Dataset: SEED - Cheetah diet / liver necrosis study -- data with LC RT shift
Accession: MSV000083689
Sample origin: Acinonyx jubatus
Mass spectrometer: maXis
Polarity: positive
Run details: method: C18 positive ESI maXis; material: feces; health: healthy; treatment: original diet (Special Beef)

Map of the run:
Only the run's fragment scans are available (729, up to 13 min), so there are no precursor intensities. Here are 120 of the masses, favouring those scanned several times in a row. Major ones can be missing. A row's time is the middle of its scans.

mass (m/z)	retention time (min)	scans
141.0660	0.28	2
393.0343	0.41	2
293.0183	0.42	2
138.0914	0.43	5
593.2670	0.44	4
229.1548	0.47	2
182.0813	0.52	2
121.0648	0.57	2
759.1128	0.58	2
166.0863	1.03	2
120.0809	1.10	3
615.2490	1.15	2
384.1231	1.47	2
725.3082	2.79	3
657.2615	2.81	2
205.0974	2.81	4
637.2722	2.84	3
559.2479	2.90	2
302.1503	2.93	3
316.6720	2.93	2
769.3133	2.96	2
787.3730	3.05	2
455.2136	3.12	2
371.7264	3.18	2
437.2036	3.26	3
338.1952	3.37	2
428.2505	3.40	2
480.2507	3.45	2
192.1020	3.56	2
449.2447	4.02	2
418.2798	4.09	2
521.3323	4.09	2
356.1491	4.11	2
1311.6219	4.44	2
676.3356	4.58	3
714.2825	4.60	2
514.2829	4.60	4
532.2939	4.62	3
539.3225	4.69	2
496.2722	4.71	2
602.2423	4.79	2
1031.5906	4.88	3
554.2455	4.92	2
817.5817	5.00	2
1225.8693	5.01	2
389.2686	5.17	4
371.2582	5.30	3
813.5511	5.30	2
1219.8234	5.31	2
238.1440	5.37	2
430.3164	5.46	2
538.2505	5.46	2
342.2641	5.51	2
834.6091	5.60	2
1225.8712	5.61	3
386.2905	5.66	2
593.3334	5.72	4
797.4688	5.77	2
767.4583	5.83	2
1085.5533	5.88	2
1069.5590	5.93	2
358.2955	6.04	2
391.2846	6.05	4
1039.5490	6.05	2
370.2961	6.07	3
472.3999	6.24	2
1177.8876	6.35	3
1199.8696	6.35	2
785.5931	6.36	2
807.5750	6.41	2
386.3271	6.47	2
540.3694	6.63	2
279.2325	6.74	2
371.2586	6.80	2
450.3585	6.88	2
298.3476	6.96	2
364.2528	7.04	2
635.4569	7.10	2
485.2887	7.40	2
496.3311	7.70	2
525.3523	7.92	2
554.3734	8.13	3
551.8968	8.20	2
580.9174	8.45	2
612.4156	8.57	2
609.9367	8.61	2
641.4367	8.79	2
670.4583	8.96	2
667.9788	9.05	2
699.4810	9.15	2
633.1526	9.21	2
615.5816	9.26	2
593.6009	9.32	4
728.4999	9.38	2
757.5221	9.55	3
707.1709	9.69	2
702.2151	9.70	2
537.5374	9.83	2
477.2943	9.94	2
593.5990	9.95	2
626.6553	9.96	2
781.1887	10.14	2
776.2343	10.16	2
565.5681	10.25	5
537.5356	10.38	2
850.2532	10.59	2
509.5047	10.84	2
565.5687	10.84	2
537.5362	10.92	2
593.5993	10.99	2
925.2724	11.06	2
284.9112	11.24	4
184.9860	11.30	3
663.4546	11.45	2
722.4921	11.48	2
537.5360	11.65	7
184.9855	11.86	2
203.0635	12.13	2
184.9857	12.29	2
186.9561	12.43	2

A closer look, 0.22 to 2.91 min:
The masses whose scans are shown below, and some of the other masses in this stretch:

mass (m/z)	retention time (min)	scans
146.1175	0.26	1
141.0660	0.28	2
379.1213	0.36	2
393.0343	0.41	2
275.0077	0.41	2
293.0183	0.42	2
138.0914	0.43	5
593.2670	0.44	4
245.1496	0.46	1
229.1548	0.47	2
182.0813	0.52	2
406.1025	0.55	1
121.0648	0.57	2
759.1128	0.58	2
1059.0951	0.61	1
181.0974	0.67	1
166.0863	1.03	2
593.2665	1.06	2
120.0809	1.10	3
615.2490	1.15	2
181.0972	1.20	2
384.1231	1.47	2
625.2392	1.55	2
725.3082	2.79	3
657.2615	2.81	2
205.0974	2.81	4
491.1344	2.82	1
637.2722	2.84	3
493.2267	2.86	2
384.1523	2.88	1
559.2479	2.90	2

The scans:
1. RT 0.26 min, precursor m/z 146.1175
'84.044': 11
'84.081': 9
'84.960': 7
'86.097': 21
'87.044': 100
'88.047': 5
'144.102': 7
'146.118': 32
[M]+ of C7H16NO2; best candidate, uncertain: Acetylcholine, CC(=O)OCC[N+](C)(C)C. Confidence 0.56.
Annotated peaks:
146.118 C7H16NO2+ precursor
87.044 C4H7O2+ loss of C3H9N
86.097 C5H12N+ loss of C2H4O2
84.081 C5H10N+ loss of C2H6O2
84.044 C4H6NO+
Chance of each structure for C7H16NO2 [M]+:
Acetylcholine, CC(=O)OCC[N+](C)(C)C, p=0.56
Deoxycarnitine, C[N+](C)(C)CCCC(=O)O, p=0.09
something else, p=0.35

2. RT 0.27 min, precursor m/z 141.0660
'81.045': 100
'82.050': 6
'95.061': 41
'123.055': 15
[M+H]+ of C6H8N2O2, probably imidazole propionate, O=C(O)CCc1c[nH]cn1. Confidence 0.71. Likely class: Azoles.
Annotated peaks:
123.055 C6H7N2O+ loss of H2O
95.061 C5H7N2+ loss of CH2O2
81.045 C4H5N2+ from *Cc1c[nH]cn1
Chance of each structure for C6H8N2O2 [M+H]+:
imidazole propionate, O=C(O)CCc1c[nH]cn1, p=0.71
something else, p=0.29

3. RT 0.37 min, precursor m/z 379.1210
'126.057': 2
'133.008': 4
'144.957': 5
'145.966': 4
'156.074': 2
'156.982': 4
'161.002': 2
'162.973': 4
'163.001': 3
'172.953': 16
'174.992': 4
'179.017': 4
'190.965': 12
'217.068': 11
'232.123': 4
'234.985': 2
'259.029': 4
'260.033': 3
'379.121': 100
Ion formula probably C13H24NaO11+. A better scan would help confirm this.

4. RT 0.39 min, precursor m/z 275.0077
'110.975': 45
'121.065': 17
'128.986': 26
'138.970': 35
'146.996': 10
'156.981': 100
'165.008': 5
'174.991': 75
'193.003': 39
Likely metal adduct ion. Confidence 0.84.

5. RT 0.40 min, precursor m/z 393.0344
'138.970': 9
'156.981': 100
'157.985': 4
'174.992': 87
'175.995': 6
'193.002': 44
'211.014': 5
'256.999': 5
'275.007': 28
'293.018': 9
Ranked ion formulas (unconfirmed): C11H13N4O10S+ 0.48.

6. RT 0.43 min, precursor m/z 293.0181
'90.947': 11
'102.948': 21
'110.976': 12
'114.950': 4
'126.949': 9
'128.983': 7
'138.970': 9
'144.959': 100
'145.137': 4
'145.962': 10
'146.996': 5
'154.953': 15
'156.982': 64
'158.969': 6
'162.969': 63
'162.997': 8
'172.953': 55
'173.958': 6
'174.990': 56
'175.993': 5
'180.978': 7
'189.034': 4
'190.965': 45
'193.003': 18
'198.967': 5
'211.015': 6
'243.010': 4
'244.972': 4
Likely inorganic or metal-containing ion. Confidence 0.80.

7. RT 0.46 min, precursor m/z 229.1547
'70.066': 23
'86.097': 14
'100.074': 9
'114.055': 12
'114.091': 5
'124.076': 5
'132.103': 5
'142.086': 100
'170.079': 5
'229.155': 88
[M]+ of C11H21N2O3; best candidate, uncertain: Tmap, CC(C(=O)N1CCCC1C(=O)[O-])[N+](C)(C)C. Confidence 0.67. Likely class: Carboxylic acids and derivatives.
Annotated peaks:
229.155 C11H21N2O3+ precursor
142.086 C7H12NO2+ loss of C4H9NO
132.103 C6H14NO2+ loss of C5H7NO
124.076 C7H10NO+
114.091 C6H12NO+
114.055 C5H8NO2+
86.097 C5H12N+
Chance of each structure for C11H20N2O3 [M]+:
Tmap, CC(C(=O)N1CCCC1C(=O)[O-])[N+](C)(C)C, p=0.67
something else, p=0.33

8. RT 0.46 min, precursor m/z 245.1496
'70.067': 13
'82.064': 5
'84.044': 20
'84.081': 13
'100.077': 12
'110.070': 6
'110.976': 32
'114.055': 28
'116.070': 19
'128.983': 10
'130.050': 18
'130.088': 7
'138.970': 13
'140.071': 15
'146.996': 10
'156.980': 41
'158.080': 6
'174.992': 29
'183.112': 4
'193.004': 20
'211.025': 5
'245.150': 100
Ion formula C11H21N2O4+; adduct and structure open. A better scan would help confirm this.

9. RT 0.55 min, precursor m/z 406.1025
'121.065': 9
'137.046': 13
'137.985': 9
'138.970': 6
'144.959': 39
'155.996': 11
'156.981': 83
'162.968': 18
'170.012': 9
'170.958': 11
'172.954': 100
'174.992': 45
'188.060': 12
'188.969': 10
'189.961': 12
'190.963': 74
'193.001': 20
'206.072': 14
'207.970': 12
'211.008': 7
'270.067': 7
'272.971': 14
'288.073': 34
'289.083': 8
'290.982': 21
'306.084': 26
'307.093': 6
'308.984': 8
Fragments with one fitting formula: 121.065 C8H9O+.

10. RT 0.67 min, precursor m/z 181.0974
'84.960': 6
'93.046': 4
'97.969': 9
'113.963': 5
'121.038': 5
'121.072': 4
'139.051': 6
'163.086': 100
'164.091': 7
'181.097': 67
Ion formula probably C9H13N2O2+. Possibly formed in the source. Confidence 0.53.
Annotated peaks:
181.097 C9H13N2O2+ precursor
163.086 C9H11N2O+ loss of H2O
139.051 C6H7N2O2+ loss of C3H6

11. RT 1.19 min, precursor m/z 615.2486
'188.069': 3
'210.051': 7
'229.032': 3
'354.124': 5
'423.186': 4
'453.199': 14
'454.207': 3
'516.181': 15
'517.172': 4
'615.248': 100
Ion C24H40N4NaO13+, likely [M+Na]+ of C24H40N4O13; structure open. This ion alone may not settle the call. Confidence 0.80.
Annotated peaks:
615.248 C24H40N4NaO13+ precursor
229.032 C7H10NaO7+
210.051 C8H8N3O4+
188.069 C9H11NNaO2+

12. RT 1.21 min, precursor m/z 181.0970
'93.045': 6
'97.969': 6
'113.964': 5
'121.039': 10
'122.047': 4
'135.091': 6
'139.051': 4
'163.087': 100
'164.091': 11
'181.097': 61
Ion formula probably C9H13N2O2+. This spectrum alone may not be enough to confirm it. Confidence 0.76.
Annotated peaks:
181.097 C9H13N2O2+ precursor
163.087 C9H11N2O+ loss of H2O
139.051 C6H7N2O2+ loss of C3H6
135.091 C8H11N2+ loss of CH2O2
93.045 C5H5N2+ loss of C4H8O2

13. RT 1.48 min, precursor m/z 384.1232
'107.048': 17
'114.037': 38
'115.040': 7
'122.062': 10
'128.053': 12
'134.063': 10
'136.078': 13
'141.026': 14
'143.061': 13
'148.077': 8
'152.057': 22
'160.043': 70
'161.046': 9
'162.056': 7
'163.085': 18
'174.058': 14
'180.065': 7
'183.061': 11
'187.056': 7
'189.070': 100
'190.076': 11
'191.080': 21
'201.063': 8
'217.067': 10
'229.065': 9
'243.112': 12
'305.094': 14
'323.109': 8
[M+H]+ of C16H21N3O6S; a weak lead is amoxicilloic acid, CC1(C)SC(C(NC(=O)C(N)c2ccc(O)cc2)C(=O)O)NC1C(=O)O or something close to it. Confidence 0.58.
Annotated peaks:
305.094 C12H19NO6S+•
243.112 C14H15N2O2+
229.065 C9H13N2O3S+
183.061 C4H11N2O6+
180.065 C9H10NO3+
174.058 C7H12NO2S+
162.056 C9H8NO2+
160.043 C6H10NO2S+
143.061 C9H7N2+
134.063 C5H12NOS+
128.053 C6H10NS+
114.037 C5H8NS+
107.048 C7H7O+

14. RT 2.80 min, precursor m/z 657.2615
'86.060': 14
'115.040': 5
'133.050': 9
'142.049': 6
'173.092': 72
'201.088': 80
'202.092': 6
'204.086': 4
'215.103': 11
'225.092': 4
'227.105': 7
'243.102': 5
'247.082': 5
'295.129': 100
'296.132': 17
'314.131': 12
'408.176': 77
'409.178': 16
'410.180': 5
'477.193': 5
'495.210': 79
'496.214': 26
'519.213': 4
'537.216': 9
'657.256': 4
Ion C28H41N4O14+, likely [M+H]+ of C28H40N4O14; structure open. Confidence 0.82. Likely class: Carboxylic acids and derivatives.
Annotated peaks:
657.256 C28H41N4O14+ precursor
537.216 C23H37O14+
519.213 C17H35N4O14+
495.210 C22H31N4O9+
477.193 C16H33N2O14+
408.176 C19H26N3O7+
295.129 C14H19N2O5+
243.102 C15H15O3+
225.092 C15H13O2+
215.103 C9H15N2O4+
204.086 C8H14NO5+
173.092 C7H13N2O3+
142.049 C6H8NO3+
133.050 C5H9O4+
115.040 C5H7O3+
86.060 C4H8NO+

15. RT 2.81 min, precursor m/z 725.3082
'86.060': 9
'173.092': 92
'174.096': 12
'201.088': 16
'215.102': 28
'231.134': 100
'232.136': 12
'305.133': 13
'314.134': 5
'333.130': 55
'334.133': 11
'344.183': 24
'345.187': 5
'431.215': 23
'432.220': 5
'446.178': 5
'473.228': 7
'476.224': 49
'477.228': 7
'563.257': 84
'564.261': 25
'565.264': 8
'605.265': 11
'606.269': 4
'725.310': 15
Ion formula probably C29H49N4O17+. Confidence 0.71.
Annotated peaks:
725.310 C29H49N4O17+ precursor
563.257 C23H39N4O12+
476.224 C20H34N3O10+
446.178 C18H28N3O10+
431.215 C18H31N4O8+
333.130 C13H21N2O8+
314.134 C13H20N3O6+
231.134 C10H19N2O4+
215.102 C9H15N2O4+
201.088 C8H13N2O4+
173.092 C7H13N2O3+
86.060 C4H8NO+

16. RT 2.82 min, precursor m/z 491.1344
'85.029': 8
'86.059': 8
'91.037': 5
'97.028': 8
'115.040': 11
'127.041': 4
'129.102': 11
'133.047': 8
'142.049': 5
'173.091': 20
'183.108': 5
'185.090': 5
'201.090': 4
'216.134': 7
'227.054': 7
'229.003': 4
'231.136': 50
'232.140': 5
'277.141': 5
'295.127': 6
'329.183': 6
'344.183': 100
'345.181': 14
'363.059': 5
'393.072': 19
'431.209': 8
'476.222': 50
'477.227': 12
Fragments with one fitting formula: 115.040 C5H7O3+, 86.059 C4H8NO+, 85.029 C4H5O2+.

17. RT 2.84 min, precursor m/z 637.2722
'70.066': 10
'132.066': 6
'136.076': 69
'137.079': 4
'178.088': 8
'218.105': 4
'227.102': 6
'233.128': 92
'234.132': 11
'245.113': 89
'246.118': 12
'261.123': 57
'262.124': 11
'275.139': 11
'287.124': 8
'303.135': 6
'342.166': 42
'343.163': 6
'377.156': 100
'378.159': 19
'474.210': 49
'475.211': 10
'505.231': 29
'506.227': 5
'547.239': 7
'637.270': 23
Ion C29H41N4O12+, likely [M+H]+ of C29H40N4O12; structure open. Confidence 0.75. Likely class: Carboxylic acids and derivatives.
Annotated peaks:
637.270 C29H41N4O12+ precursor
547.239 C26H35N4O9+ loss of C3H6O3
506.227 C28H32N3O6+
505.231 C24H33N4O8+
474.210 C20H32N3O10+
377.156 C15H25N2O9+
342.166 C15H24N3O6+
303.135 C16H19N2O4+
287.124 C12H19N2O6+
275.139 C15H19N2O3+
261.123 C14H17N2O3+
245.113 C10H17N2O5+
233.128 C13H17N2O2+
227.102 C10H15N2O4+
136.076 C8H10NO+
132.066 C5H10NO3+
70.066 C4H8N+

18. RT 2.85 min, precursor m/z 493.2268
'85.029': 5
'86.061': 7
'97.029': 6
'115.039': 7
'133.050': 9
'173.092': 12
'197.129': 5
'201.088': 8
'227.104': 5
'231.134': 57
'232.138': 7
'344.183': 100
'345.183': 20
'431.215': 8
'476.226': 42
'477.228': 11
Fragments with one fitting formula: 173.092 C7H13N2O3+, 115.039 C5H7O3+, 97.029 C5H5O2+, 86.061 C4H8NO+, 85.029 C4H5O2+.

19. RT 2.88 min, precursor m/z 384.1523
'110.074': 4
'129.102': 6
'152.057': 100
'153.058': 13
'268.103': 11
Ion formula probably C15H22N5O7+. Confidence 0.66. Likely class: Purine nucleosides.
Annotated peaks:
268.103 C10H14N5O4+
152.057 C5H6N5O+
129.102 C6H13N2O+
Chance of each structure for C15H21N5O7 [M+H]+:
Nc1nc2c(ncn2C2CC(O)C(CO)O2)c(=O)n1C1CC(O)C(CO)O1 (in silico), p=0.14
something else, p=0.86

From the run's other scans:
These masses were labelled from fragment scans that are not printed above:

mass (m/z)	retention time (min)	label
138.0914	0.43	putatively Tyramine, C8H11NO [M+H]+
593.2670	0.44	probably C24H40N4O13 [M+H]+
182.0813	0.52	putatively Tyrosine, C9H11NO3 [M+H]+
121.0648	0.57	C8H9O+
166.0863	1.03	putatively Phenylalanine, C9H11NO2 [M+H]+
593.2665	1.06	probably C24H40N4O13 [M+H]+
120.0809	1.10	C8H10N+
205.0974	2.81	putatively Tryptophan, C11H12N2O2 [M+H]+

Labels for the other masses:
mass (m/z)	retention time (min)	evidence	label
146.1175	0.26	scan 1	tentatively Acetylcholine, C7H16NO2 [M]+
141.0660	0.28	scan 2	likely imidazole propionate, C6H8N2O2 [M+H]+
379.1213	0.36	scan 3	tentatively C13H24NaO11+
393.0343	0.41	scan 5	no label
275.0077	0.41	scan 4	probably a metal adduct ion
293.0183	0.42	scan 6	probably an inorganic or metal-containing ion
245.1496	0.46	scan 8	probably C11H21N2O4+
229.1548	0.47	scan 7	tentatively Tmap, C11H21N2O3 [M]+
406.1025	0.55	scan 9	no label
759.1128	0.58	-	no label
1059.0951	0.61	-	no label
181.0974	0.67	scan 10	tentatively C9H13N2O2+
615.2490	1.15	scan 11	probably C24H40N4O13 [M+Na]+
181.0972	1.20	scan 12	tentatively C9H13N2O2+
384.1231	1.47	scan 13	tentatively amoxicilloic acid or an isomer, C16H21N3O6S [M+H]+
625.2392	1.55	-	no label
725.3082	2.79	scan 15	tentatively C29H49N4O17+
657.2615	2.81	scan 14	probably C28H40N4O14 [M+H]+
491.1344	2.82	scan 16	no label
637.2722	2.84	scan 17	probably C29H40N4O12 [M+H]+
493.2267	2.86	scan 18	no label
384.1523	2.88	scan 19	tentatively C15H22N5O7+
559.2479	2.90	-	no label